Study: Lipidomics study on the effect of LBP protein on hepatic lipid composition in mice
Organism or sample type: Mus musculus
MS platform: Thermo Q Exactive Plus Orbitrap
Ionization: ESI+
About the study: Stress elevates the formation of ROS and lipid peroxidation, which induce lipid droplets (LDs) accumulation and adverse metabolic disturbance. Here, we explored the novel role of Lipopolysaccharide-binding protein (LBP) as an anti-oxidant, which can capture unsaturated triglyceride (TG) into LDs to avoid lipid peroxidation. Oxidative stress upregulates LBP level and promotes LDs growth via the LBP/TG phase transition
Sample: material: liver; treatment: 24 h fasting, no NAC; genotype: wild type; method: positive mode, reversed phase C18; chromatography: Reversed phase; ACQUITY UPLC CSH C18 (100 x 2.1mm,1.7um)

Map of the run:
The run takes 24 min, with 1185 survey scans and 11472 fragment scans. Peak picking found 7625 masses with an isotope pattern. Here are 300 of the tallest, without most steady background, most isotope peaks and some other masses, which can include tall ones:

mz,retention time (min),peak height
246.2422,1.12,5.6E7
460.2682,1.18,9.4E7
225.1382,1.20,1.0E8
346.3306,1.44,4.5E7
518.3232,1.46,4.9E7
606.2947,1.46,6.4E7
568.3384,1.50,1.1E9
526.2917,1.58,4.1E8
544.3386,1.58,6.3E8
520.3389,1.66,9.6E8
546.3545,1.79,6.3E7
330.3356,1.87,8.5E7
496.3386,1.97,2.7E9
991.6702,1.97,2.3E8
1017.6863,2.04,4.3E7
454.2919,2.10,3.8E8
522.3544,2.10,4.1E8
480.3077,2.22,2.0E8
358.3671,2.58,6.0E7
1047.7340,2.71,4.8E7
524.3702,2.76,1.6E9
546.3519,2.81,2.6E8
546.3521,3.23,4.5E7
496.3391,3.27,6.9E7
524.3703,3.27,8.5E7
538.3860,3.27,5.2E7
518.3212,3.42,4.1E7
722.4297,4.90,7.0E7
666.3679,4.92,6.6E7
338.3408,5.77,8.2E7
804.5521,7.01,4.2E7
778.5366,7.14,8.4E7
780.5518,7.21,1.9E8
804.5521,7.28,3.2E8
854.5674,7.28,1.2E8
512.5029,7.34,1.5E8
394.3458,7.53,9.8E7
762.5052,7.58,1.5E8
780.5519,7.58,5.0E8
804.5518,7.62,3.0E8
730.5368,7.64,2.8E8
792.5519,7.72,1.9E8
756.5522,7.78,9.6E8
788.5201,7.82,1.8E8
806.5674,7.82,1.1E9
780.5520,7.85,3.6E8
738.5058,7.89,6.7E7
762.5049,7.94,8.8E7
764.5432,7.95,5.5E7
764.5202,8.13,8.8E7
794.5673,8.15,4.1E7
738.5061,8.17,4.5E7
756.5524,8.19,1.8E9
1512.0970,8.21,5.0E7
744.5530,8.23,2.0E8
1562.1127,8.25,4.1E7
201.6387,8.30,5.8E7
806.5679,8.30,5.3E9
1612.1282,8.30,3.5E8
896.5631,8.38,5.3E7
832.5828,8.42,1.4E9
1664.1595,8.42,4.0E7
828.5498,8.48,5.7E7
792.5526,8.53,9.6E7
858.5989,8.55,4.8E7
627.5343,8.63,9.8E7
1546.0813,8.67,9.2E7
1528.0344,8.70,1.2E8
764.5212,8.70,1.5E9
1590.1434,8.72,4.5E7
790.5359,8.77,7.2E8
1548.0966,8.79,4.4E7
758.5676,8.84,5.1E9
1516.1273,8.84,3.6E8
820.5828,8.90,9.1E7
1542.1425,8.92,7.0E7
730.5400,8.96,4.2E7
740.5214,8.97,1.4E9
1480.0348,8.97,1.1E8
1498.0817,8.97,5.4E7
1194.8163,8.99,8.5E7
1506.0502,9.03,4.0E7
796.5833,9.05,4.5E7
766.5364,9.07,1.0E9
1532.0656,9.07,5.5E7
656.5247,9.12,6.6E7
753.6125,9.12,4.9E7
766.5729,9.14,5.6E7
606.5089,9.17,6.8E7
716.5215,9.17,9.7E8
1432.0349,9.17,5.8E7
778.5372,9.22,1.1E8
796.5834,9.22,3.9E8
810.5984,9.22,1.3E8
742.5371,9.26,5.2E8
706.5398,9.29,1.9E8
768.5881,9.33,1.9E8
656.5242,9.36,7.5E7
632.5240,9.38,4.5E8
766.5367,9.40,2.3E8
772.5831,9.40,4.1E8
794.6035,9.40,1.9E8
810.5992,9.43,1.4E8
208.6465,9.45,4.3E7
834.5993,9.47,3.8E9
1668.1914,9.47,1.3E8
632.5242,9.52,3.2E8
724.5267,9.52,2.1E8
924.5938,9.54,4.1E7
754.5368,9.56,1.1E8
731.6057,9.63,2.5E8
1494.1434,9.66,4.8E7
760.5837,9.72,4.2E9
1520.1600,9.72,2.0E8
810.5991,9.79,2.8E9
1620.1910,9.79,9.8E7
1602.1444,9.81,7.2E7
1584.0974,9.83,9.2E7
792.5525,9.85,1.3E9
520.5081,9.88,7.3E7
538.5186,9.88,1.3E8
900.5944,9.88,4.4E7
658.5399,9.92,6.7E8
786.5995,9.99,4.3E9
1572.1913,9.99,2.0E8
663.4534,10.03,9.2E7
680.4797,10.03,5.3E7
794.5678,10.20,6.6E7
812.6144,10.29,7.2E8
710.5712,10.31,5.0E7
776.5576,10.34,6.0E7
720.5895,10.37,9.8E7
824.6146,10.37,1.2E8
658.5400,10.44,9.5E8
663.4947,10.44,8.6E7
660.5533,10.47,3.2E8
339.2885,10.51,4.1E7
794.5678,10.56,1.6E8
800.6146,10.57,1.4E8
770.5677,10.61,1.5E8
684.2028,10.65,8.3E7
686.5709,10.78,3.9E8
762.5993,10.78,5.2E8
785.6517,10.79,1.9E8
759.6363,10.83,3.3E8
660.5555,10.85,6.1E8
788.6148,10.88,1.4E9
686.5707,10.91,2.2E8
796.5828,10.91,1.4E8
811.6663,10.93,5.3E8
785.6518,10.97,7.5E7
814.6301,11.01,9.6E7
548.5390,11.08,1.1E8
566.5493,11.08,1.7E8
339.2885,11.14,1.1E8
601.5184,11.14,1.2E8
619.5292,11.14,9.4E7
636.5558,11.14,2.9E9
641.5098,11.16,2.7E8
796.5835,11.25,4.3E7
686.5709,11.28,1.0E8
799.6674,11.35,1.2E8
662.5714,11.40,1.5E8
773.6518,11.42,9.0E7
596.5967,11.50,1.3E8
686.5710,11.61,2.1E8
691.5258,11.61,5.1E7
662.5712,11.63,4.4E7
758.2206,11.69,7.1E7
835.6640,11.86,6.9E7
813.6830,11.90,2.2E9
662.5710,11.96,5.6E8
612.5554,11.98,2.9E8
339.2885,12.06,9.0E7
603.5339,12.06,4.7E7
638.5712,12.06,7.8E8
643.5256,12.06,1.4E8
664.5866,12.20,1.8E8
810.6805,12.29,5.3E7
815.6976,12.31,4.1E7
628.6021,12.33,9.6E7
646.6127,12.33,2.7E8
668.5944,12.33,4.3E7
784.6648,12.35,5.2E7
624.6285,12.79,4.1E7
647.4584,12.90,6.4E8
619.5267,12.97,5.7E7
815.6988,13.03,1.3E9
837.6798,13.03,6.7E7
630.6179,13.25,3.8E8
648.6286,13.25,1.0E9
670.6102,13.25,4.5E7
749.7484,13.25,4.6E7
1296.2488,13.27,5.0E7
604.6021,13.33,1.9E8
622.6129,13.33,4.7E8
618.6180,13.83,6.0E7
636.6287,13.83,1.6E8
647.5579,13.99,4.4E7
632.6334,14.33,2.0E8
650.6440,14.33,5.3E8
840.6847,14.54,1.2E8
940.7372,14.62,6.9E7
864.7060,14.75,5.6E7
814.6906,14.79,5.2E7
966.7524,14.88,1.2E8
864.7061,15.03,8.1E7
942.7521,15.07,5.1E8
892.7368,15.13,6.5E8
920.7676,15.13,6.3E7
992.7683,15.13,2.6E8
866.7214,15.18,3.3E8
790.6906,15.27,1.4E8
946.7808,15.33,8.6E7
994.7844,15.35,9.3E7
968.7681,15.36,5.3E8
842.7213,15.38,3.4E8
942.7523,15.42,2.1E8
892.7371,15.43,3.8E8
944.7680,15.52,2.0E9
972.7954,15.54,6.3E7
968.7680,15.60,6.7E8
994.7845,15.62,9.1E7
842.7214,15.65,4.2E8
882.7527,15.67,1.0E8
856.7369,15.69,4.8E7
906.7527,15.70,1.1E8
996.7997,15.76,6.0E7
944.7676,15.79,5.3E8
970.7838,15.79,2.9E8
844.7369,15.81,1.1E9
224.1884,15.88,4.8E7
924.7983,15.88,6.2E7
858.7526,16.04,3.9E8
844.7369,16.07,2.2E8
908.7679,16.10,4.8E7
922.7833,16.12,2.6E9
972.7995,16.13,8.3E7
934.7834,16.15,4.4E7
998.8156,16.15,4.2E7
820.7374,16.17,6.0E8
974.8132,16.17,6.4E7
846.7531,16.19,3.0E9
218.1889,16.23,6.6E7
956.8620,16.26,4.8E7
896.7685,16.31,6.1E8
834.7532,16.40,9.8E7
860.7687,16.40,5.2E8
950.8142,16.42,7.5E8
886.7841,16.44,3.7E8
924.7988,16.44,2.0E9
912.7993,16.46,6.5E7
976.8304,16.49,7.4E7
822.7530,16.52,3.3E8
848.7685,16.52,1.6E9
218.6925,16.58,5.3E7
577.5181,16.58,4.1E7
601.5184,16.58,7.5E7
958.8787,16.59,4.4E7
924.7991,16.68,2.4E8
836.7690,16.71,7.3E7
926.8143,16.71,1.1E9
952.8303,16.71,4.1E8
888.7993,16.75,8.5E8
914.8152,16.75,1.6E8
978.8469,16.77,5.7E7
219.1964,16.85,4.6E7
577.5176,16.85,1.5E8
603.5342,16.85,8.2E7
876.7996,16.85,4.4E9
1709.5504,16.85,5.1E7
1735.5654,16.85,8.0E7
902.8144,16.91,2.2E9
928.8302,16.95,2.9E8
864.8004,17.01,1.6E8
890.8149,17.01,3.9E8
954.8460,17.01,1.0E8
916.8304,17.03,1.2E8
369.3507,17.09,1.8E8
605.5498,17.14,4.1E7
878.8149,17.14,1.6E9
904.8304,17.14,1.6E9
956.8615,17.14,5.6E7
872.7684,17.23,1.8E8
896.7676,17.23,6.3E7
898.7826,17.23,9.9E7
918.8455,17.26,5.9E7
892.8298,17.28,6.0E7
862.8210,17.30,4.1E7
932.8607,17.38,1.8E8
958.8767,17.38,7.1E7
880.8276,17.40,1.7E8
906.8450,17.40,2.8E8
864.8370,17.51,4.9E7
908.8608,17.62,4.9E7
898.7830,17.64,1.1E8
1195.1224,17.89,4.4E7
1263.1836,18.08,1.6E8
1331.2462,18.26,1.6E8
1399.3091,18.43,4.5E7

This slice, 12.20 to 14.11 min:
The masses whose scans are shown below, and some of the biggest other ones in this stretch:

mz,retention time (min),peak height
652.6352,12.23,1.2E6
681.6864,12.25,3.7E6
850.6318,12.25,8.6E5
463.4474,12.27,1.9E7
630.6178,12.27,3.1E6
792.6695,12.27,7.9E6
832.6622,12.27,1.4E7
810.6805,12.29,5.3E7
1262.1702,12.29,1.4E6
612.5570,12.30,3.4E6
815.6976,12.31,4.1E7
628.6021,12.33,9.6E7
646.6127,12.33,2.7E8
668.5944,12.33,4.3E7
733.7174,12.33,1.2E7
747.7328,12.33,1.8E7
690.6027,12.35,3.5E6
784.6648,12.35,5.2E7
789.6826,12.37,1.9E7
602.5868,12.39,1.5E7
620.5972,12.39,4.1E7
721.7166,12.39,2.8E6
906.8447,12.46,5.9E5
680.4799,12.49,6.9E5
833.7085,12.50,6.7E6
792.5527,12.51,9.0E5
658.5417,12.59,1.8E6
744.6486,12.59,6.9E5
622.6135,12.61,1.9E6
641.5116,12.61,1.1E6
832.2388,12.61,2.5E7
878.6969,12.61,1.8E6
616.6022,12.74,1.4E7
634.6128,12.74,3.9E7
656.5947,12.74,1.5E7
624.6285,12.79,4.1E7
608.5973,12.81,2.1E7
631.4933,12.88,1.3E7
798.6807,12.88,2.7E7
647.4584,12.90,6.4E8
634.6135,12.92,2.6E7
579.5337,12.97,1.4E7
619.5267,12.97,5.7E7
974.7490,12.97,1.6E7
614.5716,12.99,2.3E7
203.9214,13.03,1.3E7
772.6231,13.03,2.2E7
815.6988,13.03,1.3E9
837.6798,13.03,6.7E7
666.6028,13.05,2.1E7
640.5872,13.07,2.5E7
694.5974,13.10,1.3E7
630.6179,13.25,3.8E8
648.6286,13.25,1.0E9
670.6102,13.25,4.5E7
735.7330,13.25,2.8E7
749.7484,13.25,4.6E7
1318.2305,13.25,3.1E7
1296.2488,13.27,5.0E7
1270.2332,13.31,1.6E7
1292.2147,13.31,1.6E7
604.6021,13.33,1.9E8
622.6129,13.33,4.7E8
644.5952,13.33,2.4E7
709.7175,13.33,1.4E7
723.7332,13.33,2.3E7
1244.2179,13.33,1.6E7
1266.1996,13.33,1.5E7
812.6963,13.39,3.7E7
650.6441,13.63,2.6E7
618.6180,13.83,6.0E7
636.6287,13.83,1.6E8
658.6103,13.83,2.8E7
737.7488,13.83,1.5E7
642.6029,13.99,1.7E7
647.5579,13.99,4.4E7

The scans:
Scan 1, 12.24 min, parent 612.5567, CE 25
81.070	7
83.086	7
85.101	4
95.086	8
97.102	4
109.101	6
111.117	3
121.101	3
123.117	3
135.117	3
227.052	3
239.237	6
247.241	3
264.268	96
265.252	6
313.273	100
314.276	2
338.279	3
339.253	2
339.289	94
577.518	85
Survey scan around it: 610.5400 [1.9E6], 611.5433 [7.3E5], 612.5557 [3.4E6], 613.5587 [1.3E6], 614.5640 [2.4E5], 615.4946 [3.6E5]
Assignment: The ion is C37H74NO5+. Likely class: Glycerolipids.
Assigned peaks: 577.518 C37H69O4+ loss of H2O + NH3; 339.289 C21H39O3+; 265.252 C18H33O+; 264.268 C18H34N+; 239.237 C16H31O+; 109.101 C8H13+; 97.102 C7H13+; 95.086 C7H11+; 83.086 C6H11+; 81.070 C6H9+

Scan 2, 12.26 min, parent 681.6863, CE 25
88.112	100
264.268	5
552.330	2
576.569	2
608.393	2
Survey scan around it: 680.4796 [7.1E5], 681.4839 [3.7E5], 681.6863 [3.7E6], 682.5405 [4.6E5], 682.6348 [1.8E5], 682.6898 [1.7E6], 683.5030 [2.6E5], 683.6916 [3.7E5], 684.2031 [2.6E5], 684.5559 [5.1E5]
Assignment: Ranked ion formulas (unconfirmed): C43H89N2O3+, score 0.81. Top candidate: [M+H]+ of C43H88N2O3. If C43H89N2O3+: peaks explained: 264.268 C18H34N+, 88.112 C5H14N+.

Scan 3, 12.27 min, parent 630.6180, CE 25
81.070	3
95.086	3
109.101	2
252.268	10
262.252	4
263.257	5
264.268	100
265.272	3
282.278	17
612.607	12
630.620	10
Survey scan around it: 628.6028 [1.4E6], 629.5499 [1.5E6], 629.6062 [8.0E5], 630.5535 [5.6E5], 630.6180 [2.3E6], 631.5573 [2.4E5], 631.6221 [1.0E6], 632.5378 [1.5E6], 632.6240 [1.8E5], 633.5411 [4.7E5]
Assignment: The ion is C42H80NO2+. This scan alone may not settle the call.

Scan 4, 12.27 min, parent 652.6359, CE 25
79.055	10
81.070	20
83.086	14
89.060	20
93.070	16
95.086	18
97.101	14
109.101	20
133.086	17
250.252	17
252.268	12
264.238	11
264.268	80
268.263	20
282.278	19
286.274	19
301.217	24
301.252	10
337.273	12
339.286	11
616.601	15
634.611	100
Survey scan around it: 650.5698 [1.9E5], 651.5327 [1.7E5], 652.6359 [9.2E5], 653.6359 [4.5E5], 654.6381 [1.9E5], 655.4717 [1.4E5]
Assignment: By mass alone: 109.101 C8H13+, 97.101 C7H13+, 95.086 C7H11+, 93.070 C7H9+, 89.060 C4H9O2+, 83.086 C6H11+, 81.070 C6H9+, 79.055 C6H7+.

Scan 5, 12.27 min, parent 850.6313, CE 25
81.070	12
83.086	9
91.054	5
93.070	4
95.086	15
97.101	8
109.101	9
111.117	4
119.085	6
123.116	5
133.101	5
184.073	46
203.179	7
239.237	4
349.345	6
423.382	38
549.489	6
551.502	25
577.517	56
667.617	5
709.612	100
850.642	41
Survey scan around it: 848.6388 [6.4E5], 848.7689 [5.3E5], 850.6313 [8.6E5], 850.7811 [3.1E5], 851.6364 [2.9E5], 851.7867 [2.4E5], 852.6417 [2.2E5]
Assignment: The ion is C49H89NO8P+.

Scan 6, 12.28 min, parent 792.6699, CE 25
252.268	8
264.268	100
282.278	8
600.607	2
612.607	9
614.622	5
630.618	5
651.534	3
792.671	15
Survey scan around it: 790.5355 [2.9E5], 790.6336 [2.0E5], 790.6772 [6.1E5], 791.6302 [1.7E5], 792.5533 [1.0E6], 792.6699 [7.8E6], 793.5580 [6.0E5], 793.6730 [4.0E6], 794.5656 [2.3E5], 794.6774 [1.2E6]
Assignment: A weak lead: HexCer 42:2;O2, C48H91NO8, [M+H-H2O]+.
Assigned peaks: 792.671 precursor; 630.618 C42H80NO2+; 614.622 C42H80NO+; 612.607 C42H78NO+; 282.278 C18H36NO+; 264.268 C18H34N+; 252.268 C17H34N+

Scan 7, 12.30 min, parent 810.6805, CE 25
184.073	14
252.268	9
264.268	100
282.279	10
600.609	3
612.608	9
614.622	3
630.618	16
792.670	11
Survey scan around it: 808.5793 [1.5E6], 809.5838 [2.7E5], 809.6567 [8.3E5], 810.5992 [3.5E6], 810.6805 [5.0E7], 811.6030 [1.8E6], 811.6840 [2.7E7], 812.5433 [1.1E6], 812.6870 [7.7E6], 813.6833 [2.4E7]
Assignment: Appears at about the same time as scan 6, and together they fit one molecule, C48H91NO8, as [M+H-H2O]+ there and [M+H]+ here. The fragments point to hexosylceramide: HexCer 18:1;O2/24:1, C48H91NO8, [M+H]+.
Assigned peaks: 792.670 C48H90NO7+ loss of H2O; 630.618 C42H80NO2+; 612.608 C42H78NO+; 282.279 C18H36NO+; 264.268 C18H34N+; 252.268 C17H34N+

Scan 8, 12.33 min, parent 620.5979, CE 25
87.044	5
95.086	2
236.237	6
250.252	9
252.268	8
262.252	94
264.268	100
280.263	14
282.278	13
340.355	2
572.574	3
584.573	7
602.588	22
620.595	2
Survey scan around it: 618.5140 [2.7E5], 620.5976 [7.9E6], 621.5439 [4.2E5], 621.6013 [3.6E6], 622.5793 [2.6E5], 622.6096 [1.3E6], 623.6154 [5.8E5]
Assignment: ceramide; Cer 40:2;O2; C40H77NO3; [M+H]+. Sum composition; the individual chains are not resolved.
Assigned peaks: 620.595 precursor; 602.588 C40H76NO2+ loss of H2O; 282.278 C18H36NO+; 280.263 C18H34NO+; 262.252 C18H32N+; 252.268 C17H34N+; 236.237 C16H30N+; 87.044 C4H7O2+

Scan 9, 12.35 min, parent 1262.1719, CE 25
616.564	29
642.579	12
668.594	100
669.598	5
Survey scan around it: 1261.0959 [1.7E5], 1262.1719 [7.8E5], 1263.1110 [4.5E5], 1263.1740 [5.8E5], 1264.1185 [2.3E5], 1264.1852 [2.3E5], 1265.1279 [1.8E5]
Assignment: Best ion formula, uncertain: C80H154N2NaO6+. Another ion of the same compound would help confirm this. Some main peaks are unassigned, so the spectrum may be mixed.

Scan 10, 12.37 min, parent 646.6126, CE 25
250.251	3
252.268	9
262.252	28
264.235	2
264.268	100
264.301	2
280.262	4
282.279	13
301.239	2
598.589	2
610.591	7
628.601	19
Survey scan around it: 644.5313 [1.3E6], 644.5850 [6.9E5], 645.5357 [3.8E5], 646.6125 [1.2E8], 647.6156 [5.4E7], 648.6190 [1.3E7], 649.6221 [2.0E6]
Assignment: Fragments are those of a ceramide. Mass fits Cer 18:1;O2/24:2, C42H79NO3, as [M+H]+. Double-bond positions are not determined.
Assigned peaks: 628.601 C42H78NO2+ loss of H2O; 610.591 C42H76NO+ loss of 2 H2O; 282.279 C18H36NO+; 264.268 C18H34N+; 252.268 C17H34N+

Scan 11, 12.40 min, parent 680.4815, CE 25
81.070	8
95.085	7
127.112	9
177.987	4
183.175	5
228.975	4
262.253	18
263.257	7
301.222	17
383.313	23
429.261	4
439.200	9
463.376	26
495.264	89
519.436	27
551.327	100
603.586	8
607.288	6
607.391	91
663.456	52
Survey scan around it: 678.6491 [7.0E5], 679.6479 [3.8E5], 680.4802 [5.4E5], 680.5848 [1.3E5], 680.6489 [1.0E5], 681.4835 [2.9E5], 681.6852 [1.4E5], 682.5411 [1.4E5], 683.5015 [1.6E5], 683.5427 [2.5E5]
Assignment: Best ion formula, uncertain: C42H67NO4P+. Another ion of the same compound would help confirm this.

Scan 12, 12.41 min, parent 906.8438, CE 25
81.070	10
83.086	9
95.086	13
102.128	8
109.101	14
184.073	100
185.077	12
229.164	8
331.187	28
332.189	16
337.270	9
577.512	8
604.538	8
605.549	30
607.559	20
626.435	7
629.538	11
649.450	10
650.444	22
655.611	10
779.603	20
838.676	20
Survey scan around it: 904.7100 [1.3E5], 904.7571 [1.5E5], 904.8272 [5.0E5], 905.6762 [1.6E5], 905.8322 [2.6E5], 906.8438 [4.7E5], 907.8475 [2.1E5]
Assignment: By mass alone: 109.101 C8H13+, 102.128 C6H16N+, 95.086 C7H11+, 83.086 C6H11+, 81.070 C6H9+.

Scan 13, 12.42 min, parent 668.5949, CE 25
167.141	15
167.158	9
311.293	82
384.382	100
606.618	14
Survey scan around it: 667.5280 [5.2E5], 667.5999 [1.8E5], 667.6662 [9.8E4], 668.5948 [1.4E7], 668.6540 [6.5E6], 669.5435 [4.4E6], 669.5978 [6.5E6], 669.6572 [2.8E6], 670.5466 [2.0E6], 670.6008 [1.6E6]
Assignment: Appears at about the same time as scan 10, and together they fit one molecule, C42H79NO3, as [M+H]+ there and [M+Na]+ here. So this ion is probably C42H79NNaO3+.

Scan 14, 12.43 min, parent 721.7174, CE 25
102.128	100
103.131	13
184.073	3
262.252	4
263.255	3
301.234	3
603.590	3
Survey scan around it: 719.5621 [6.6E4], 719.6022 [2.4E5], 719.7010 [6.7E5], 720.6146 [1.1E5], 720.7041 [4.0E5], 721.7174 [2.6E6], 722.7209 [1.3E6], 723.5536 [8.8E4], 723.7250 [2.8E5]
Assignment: Ranked ion formulas (unconfirmed): C46H93N2O3+, score 0.41. By mass alone: 102.128 C6H16N+.

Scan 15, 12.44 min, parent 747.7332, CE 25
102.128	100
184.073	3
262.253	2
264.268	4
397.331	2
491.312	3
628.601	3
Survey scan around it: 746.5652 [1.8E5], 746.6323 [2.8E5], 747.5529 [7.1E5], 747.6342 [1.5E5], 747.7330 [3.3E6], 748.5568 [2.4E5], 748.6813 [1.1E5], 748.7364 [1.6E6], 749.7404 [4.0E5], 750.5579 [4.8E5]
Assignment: Ranked ion formulas (unconfirmed): C48H95N2O3+, score 0.61. Top candidate: [M+H]+ of C48H94N2O3. If C48H95N2O3+: assigned ions: 264.268 C18H34N+, 102.128 C6H16N+.

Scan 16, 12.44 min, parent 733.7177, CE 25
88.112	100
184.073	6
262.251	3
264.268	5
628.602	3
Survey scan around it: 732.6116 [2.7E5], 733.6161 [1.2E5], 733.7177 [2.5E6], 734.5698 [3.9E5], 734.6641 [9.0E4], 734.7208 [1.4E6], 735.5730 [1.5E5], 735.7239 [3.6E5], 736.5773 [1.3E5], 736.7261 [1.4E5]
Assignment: Ranked ion formulas (unconfirmed): C47H93N2O3+, score 0.57. Top candidate: [M+H]+ of C47H92N2O3. If C47H93N2O3+: fragment formulas: 264.268 C18H34N+, 88.112 C5H14N+.

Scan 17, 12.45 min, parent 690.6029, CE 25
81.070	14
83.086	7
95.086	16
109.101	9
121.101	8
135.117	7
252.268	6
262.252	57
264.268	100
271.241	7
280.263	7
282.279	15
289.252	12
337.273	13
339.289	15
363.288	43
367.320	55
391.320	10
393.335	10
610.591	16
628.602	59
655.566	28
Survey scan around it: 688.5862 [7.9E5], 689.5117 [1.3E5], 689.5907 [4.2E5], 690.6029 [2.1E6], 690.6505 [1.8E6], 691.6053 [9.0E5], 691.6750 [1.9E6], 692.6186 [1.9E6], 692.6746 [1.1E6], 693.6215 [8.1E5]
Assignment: Best ion formula, uncertain: C43H80NO5+. Likely class: Glycerolipids.
Assigned peaks: 655.566 C43H75O4+ loss of H2O + NH3; 628.602 C42H78NO2+ loss of CH2O3; 393.335 C25H45O3+; 391.320 C25H43O3+; 367.320 C23H43O3+; 363.288 C23H39O3+; 339.289 C21H39O3+; 337.273 C21H37O3+; 289.252 C20H33O+; 282.279 C18H36NO+; 280.263 C18H34NO+; 264.268 C18H34N+; 262.252 C18H32N+; 135.117 C10H15+; 121.101 C9H13+; 109.101 C8H13+; 95.086 C7H11+; 83.086 C6H11+; 81.070 C6H9+

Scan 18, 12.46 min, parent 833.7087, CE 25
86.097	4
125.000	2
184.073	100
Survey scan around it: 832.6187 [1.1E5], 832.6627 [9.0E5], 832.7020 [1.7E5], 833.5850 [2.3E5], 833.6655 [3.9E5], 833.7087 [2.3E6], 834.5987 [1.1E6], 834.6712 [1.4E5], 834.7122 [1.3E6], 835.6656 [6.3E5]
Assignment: Likely the lipid SM 42:0;O3 (C47H97N2O7P, [M+H]+).
Assigned peaks: 184.073 C5H15NO4P+; 86.097 C5H12N+

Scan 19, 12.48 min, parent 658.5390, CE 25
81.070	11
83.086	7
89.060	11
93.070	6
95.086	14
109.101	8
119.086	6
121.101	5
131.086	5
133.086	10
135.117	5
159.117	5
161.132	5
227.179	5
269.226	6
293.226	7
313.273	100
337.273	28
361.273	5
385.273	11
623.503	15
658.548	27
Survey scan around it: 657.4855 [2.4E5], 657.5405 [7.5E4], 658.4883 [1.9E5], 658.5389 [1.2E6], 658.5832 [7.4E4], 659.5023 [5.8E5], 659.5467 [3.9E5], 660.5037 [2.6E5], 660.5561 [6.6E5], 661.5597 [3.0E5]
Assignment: The ion is C41H72NO5+.

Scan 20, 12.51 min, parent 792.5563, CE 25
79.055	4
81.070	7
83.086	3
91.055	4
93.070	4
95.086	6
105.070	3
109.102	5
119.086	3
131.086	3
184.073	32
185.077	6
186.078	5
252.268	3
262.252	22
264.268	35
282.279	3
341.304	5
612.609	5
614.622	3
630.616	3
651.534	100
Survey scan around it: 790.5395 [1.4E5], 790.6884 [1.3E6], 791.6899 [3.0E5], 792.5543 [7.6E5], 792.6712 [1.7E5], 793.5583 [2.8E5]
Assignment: The ion is C45H79NO8P+.

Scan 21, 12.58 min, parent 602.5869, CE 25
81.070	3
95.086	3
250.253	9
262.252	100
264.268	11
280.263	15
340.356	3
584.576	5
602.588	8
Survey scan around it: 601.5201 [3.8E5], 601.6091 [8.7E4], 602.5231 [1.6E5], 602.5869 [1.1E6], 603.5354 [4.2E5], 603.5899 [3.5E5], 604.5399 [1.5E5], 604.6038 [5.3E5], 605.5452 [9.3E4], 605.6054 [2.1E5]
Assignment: This mass peaks at the same time as that of scan 8, and together they fit one molecule, C40H77NO3, as [M+H]+ there and [M+H-H2O]+ here. Likely the lipid Cer 40:2;O2 (C40H77NO3, [M+H-H2O]+).
Assigned peaks: 602.588 precursor; 584.576 C40H74NO+ loss of H2O; 280.263 C18H34NO+; 264.268 C18H34N+; 262.252 C18H32N+; 250.253 C17H32N+

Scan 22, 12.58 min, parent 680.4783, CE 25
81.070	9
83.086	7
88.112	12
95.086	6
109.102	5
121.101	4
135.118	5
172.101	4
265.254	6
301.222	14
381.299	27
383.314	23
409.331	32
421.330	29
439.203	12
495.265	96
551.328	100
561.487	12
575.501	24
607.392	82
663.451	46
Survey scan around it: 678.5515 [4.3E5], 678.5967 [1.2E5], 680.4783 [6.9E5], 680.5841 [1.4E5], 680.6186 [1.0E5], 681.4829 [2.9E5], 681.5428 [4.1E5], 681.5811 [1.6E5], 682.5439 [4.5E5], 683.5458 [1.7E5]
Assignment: The ion is C42H67NO4P+. Another ion of the same compound would help confirm this.
Assigned peaks: 607.392 C38H56O4P+ loss of C4H11N; 551.328 C34H48O4P+; 495.265 C30H40O4P+; 439.203 C26H32O4P+; 265.254 C18H33O+; 135.118 C10H15+; 109.102 C8H13+; 95.086 C7H11+; 83.086 C6H11+; 81.070 C6H9+

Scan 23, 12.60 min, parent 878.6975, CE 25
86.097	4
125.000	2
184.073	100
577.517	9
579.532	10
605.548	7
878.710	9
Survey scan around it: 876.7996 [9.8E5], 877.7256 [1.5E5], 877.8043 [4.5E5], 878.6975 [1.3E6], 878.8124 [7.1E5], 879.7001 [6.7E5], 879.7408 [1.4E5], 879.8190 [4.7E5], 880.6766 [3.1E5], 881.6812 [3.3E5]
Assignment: ether phosphatidylcholine; PC O-44:5; C52H96NO7P; [M+H]+.
Assigned peaks: 878.710 precursor; 184.073 C5H15NO4P+; 86.097 C5H12N+

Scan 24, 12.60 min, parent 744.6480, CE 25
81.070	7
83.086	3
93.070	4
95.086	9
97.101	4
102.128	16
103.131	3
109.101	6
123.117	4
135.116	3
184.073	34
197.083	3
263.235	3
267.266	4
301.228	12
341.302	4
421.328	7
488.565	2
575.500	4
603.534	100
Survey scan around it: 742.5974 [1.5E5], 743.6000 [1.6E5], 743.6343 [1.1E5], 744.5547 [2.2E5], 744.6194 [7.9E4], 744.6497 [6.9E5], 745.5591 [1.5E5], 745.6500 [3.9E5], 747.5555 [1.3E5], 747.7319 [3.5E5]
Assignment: By mass alone: 109.101 C8H13+, 102.128 C6H16N+, 95.086 C7H11+, 81.070 C6H9+.

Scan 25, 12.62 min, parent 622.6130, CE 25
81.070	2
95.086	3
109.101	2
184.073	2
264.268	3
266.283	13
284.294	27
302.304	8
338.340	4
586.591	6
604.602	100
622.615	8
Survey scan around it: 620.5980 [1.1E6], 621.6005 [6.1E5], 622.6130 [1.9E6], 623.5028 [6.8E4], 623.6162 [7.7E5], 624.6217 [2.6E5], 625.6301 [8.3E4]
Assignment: Likely formula C40H79NO3 ([M+H]+, ion C40H80NO3+). Likely class: Sphingolipids.
Assigned peaks: 622.615 precursor; 604.602 C40H78NO2+ loss of H2O; 586.591 C40H76NO+ loss of 2 H2O

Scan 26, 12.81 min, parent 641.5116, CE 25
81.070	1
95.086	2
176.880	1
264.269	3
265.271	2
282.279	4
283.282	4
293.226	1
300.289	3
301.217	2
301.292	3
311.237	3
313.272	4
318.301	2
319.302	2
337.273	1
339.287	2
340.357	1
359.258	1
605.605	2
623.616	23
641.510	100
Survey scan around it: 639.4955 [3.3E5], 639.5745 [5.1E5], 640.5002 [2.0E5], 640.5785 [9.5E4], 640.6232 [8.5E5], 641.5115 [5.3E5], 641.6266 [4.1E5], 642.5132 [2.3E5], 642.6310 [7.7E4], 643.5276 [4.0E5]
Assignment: By mass alone: 95.086 C7H11+, 81.070 C6H9+.

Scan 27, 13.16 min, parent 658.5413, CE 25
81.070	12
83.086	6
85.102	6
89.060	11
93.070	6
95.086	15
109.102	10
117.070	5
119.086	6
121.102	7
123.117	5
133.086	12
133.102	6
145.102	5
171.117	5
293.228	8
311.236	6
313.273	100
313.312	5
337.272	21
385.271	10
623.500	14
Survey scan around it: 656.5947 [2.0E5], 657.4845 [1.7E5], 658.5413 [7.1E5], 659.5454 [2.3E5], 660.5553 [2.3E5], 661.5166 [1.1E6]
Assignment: Best ion formula, uncertain: C41H72NO5+.
Assigned peaks: 313.312 C20H41O2+; 313.273 C19H37O3+; 293.228 C22H29+; 171.117 C13H15+; 145.102 C11H13+; 133.102 C10H13+; 123.117 C9H15+; 121.102 C9H13+; 119.086 C9H11+; 117.070 C9H9+; 109.102 C8H13+; 95.086 C7H11+; 93.070 C7H9+; 85.102 C6H13+; 83.086 C6H11+; 81.070 C6H9+

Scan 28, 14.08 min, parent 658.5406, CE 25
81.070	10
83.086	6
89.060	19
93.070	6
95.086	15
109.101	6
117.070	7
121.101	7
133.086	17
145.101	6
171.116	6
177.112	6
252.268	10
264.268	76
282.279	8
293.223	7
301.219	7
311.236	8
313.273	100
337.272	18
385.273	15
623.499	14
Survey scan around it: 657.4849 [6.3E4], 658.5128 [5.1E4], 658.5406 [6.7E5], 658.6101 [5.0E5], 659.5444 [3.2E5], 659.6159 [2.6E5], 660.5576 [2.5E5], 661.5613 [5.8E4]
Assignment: The ion is C41H72NO5+. Likely class: Glycerolipids.
Assigned peaks: 385.273 C25H37O3+; 313.273 C19H37O3+; 282.279 C18H36NO+; 264.268 C18H34N+; 252.268 C17H34N+; 145.101 C11H13+; 121.101 C9H13+; 117.070 C9H9+; 109.101 C8H13+; 95.086 C7H11+; 93.070 C7H9+; 83.086 C6H11+; 81.070 C6H9+

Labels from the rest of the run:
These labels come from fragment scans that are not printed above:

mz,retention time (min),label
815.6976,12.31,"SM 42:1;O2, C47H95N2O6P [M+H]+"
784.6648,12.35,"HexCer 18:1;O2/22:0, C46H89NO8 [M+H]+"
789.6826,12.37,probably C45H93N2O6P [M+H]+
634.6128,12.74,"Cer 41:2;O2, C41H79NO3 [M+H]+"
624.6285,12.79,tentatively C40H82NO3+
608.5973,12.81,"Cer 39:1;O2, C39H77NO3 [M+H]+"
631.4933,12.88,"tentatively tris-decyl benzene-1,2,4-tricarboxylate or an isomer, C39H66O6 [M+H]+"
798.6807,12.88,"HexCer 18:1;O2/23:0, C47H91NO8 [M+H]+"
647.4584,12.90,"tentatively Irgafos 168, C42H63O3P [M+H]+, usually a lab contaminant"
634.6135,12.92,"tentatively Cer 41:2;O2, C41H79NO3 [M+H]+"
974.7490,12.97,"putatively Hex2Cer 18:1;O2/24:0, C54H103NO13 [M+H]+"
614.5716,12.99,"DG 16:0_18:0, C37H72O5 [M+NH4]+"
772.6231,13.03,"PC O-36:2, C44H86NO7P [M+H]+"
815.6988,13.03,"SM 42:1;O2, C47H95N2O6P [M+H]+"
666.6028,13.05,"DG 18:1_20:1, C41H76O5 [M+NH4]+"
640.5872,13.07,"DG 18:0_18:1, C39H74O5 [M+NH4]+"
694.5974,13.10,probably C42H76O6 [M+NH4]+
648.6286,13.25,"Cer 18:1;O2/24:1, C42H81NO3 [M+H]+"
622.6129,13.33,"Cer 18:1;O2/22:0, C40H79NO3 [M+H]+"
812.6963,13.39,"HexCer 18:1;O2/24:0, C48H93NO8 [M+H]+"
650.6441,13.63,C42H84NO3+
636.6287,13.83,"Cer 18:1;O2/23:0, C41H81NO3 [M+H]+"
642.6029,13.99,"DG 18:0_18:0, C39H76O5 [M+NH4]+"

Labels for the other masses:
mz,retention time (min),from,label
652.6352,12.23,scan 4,not assigned
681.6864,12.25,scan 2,not assigned
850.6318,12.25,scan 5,probably C49H89NO8P+
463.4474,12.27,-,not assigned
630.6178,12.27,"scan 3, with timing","C42H80NO2+, probably an in-source fragment of the molecule that gives 810.6805 (HexCer 18:1;O2/24:1)"
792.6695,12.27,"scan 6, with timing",probably [M+H-H2O]+ of the molecule that gives 810.6805 (HexCer 18:1;O2/24:1)
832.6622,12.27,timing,probably [M+Na]+ of the molecule that gives 810.6805 (HexCer 18:1;O2/24:1)
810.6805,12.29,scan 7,"HexCer 18:1;O2/24:1, C48H91NO8 [M+H]+"
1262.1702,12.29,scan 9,tentatively C80H154N2NaO6+ (the spectrum may be mixed)
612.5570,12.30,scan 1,C37H74NO5+
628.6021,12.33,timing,probably [M+H-H2O]+ of the molecule that gives 646.6127 (Cer 18:1;O2/24:2)
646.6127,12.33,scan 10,"Cer 18:1;O2/24:2, C42H79NO3 [M+H]+"
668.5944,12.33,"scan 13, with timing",probably [M+Na]+ of the molecule that gives 646.6127 (Cer 18:1;O2/24:2)
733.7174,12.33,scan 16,not assigned
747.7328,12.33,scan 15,not assigned
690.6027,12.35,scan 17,tentatively C43H80NO5+
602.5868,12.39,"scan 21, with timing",probably [M+H-H2O]+ of the molecule that gives 620.5972 (Cer 40:2;O2)
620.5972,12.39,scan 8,"Cer 40:2;O2, C40H77NO3 [M+H]+"
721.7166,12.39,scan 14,not assigned
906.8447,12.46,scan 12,not assigned
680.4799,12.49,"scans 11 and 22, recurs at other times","tentatively C42H67NO4P+ (perhaps background, or a peak's tail)"
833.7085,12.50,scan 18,"likely SM 42:0;O3, C47H97N2O7P [M+H]+"
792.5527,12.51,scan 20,probably C45H79NO8P+
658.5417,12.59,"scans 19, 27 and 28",probably C41H72NO5+
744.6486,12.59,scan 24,not assigned
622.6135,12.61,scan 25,probably C40H79NO3 [M+H]+
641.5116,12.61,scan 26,not assigned
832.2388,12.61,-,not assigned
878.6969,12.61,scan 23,"PC O-44:5, C52H96NO7P [M+H]+"
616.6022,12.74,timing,probably [M+H-H2O]+ of the molecule that gives 634.6128 (Cer 41:2;O2)
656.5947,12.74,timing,probably [M+Na]+ of the molecule that gives 634.6128 (Cer 41:2;O2)
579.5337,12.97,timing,probably [M+H-H2O]+ of the molecule that gives 614.5716 (DG 16:0_18:0)
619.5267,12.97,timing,probably [M+Na]+ of the molecule that gives 614.5716 (DG 16:0_18:0)
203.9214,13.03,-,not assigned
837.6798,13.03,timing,probably [M+Na]+ of the molecule that gives 815.6988 (SM 42:1;O2)
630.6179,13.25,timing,probably [M+H-H2O]+ of the molecule that gives 648.6286 (Cer 18:1;O2/24:1)
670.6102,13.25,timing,probably [M+Na]+ of the molecule that gives 648.6286 (Cer 18:1;O2/24:1)
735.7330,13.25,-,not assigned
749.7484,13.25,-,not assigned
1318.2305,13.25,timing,probably [2M+Na]+ of the molecule that gives 648.6286 (Cer 18:1;O2/24:1)
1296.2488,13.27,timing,probably [2M+H]+ of the molecule that gives 648.6286 (Cer 18:1;O2/24:1)
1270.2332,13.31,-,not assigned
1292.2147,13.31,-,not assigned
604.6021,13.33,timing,probably [M+H-H2O]+ of the molecule that gives 622.6129 (Cer 18:1;O2/22:0)
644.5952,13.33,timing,probably [M+Na]+ of the molecule that gives 622.6129 (Cer 18:1;O2/22:0)
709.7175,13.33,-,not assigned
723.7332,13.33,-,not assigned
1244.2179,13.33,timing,probably [2M+H]+ of the molecule that gives 622.6129 (Cer 18:1;O2/22:0)
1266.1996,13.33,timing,probably [2M+Na]+ of the molecule that gives 622.6129 (Cer 18:1;O2/22:0)
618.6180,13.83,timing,probably [M+H-H2O]+ of the molecule that gives 636.6287 (Cer 18:1;O2/23:0)
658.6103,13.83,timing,probably [M+Na]+ of the molecule that gives 636.6287 (Cer 18:1;O2/23:0)
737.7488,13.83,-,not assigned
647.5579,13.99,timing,probably [M+Na]+ of the molecule that gives 642.6029 (DG 18:0_18:0)

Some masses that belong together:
- At 12.29 min, 4 masses probably come from one molecule, HexCer 18:1;O2/24:1 (C48H91NO8): 810.6805 [M+H]+, 832.6622 [M+Na]+, 792.6695 [M+H-H2O]+ and 630.6178 fragment.
- At 12.33 min, 3 masses probably come from one molecule, Cer 18:1;O2/24:2 (C42H79NO3): 646.6127 [M+H]+, 668.5944 [M+Na]+ and 628.6021 [M+H-H2O]+.
- At 12.39 min, 2 masses probably come from one molecule, Cer 40:2;O2 (C40H77NO3): 620.5972 [M+H]+ and 602.5868 [M+H-H2O]+.
- At 12.74 min, 3 masses probably come from one molecule, Cer 41:2;O2 (C41H79NO3): 634.6128 [M+H]+, 656.5947 [M+Na]+ and 616.6022 [M+H-H2O]+.
- At 12.99 min, 3 masses probably come from one molecule, DG 16:0_18:0 (C37H72O5): 614.5716 [M+NH4]+, 619.5267 [M+Na]+ and 579.5337 [M+H-H2O]+.
- At 13.03 min, 2 masses probably come from one molecule, SM 42:1;O2 (C47H95N2O6P): 815.6988 [M+H]+ and 837.6798 [M+Na]+.
- At 13.25 min, 5 masses probably come from one molecule, Cer 18:1;O2/24:1 (C42H81NO3): 648.6286 [M+H]+, 670.6102 [M+Na]+, 630.6179 [M+H-H2O]+, 1296.2488 [2M+H]+ and 1318.2305 [2M+Na]+.
- At 13.33 min, 5 masses probably come from one molecule, Cer 18:1;O2/22:0 (C40H79NO3): 622.6129 [M+H]+, 644.5952 [M+Na]+, 604.6021 [M+H-H2O]+, 1244.2179 [2M+H]+ and 1266.1996 [2M+Na]+.
- At 13.83 min, 3 masses probably come from one molecule, Cer 18:1;O2/23:0 (C41H81NO3): 636.6287 [M+H]+, 658.6103 [M+Na]+ and 618.6180 [M+H-H2O]+.
- At 13.99 min, 2 masses probably come from one molecule, DG 18:0_18:0 (C39H76O5): 642.6029 [M+NH4]+ and 647.5579 [M+Na]+.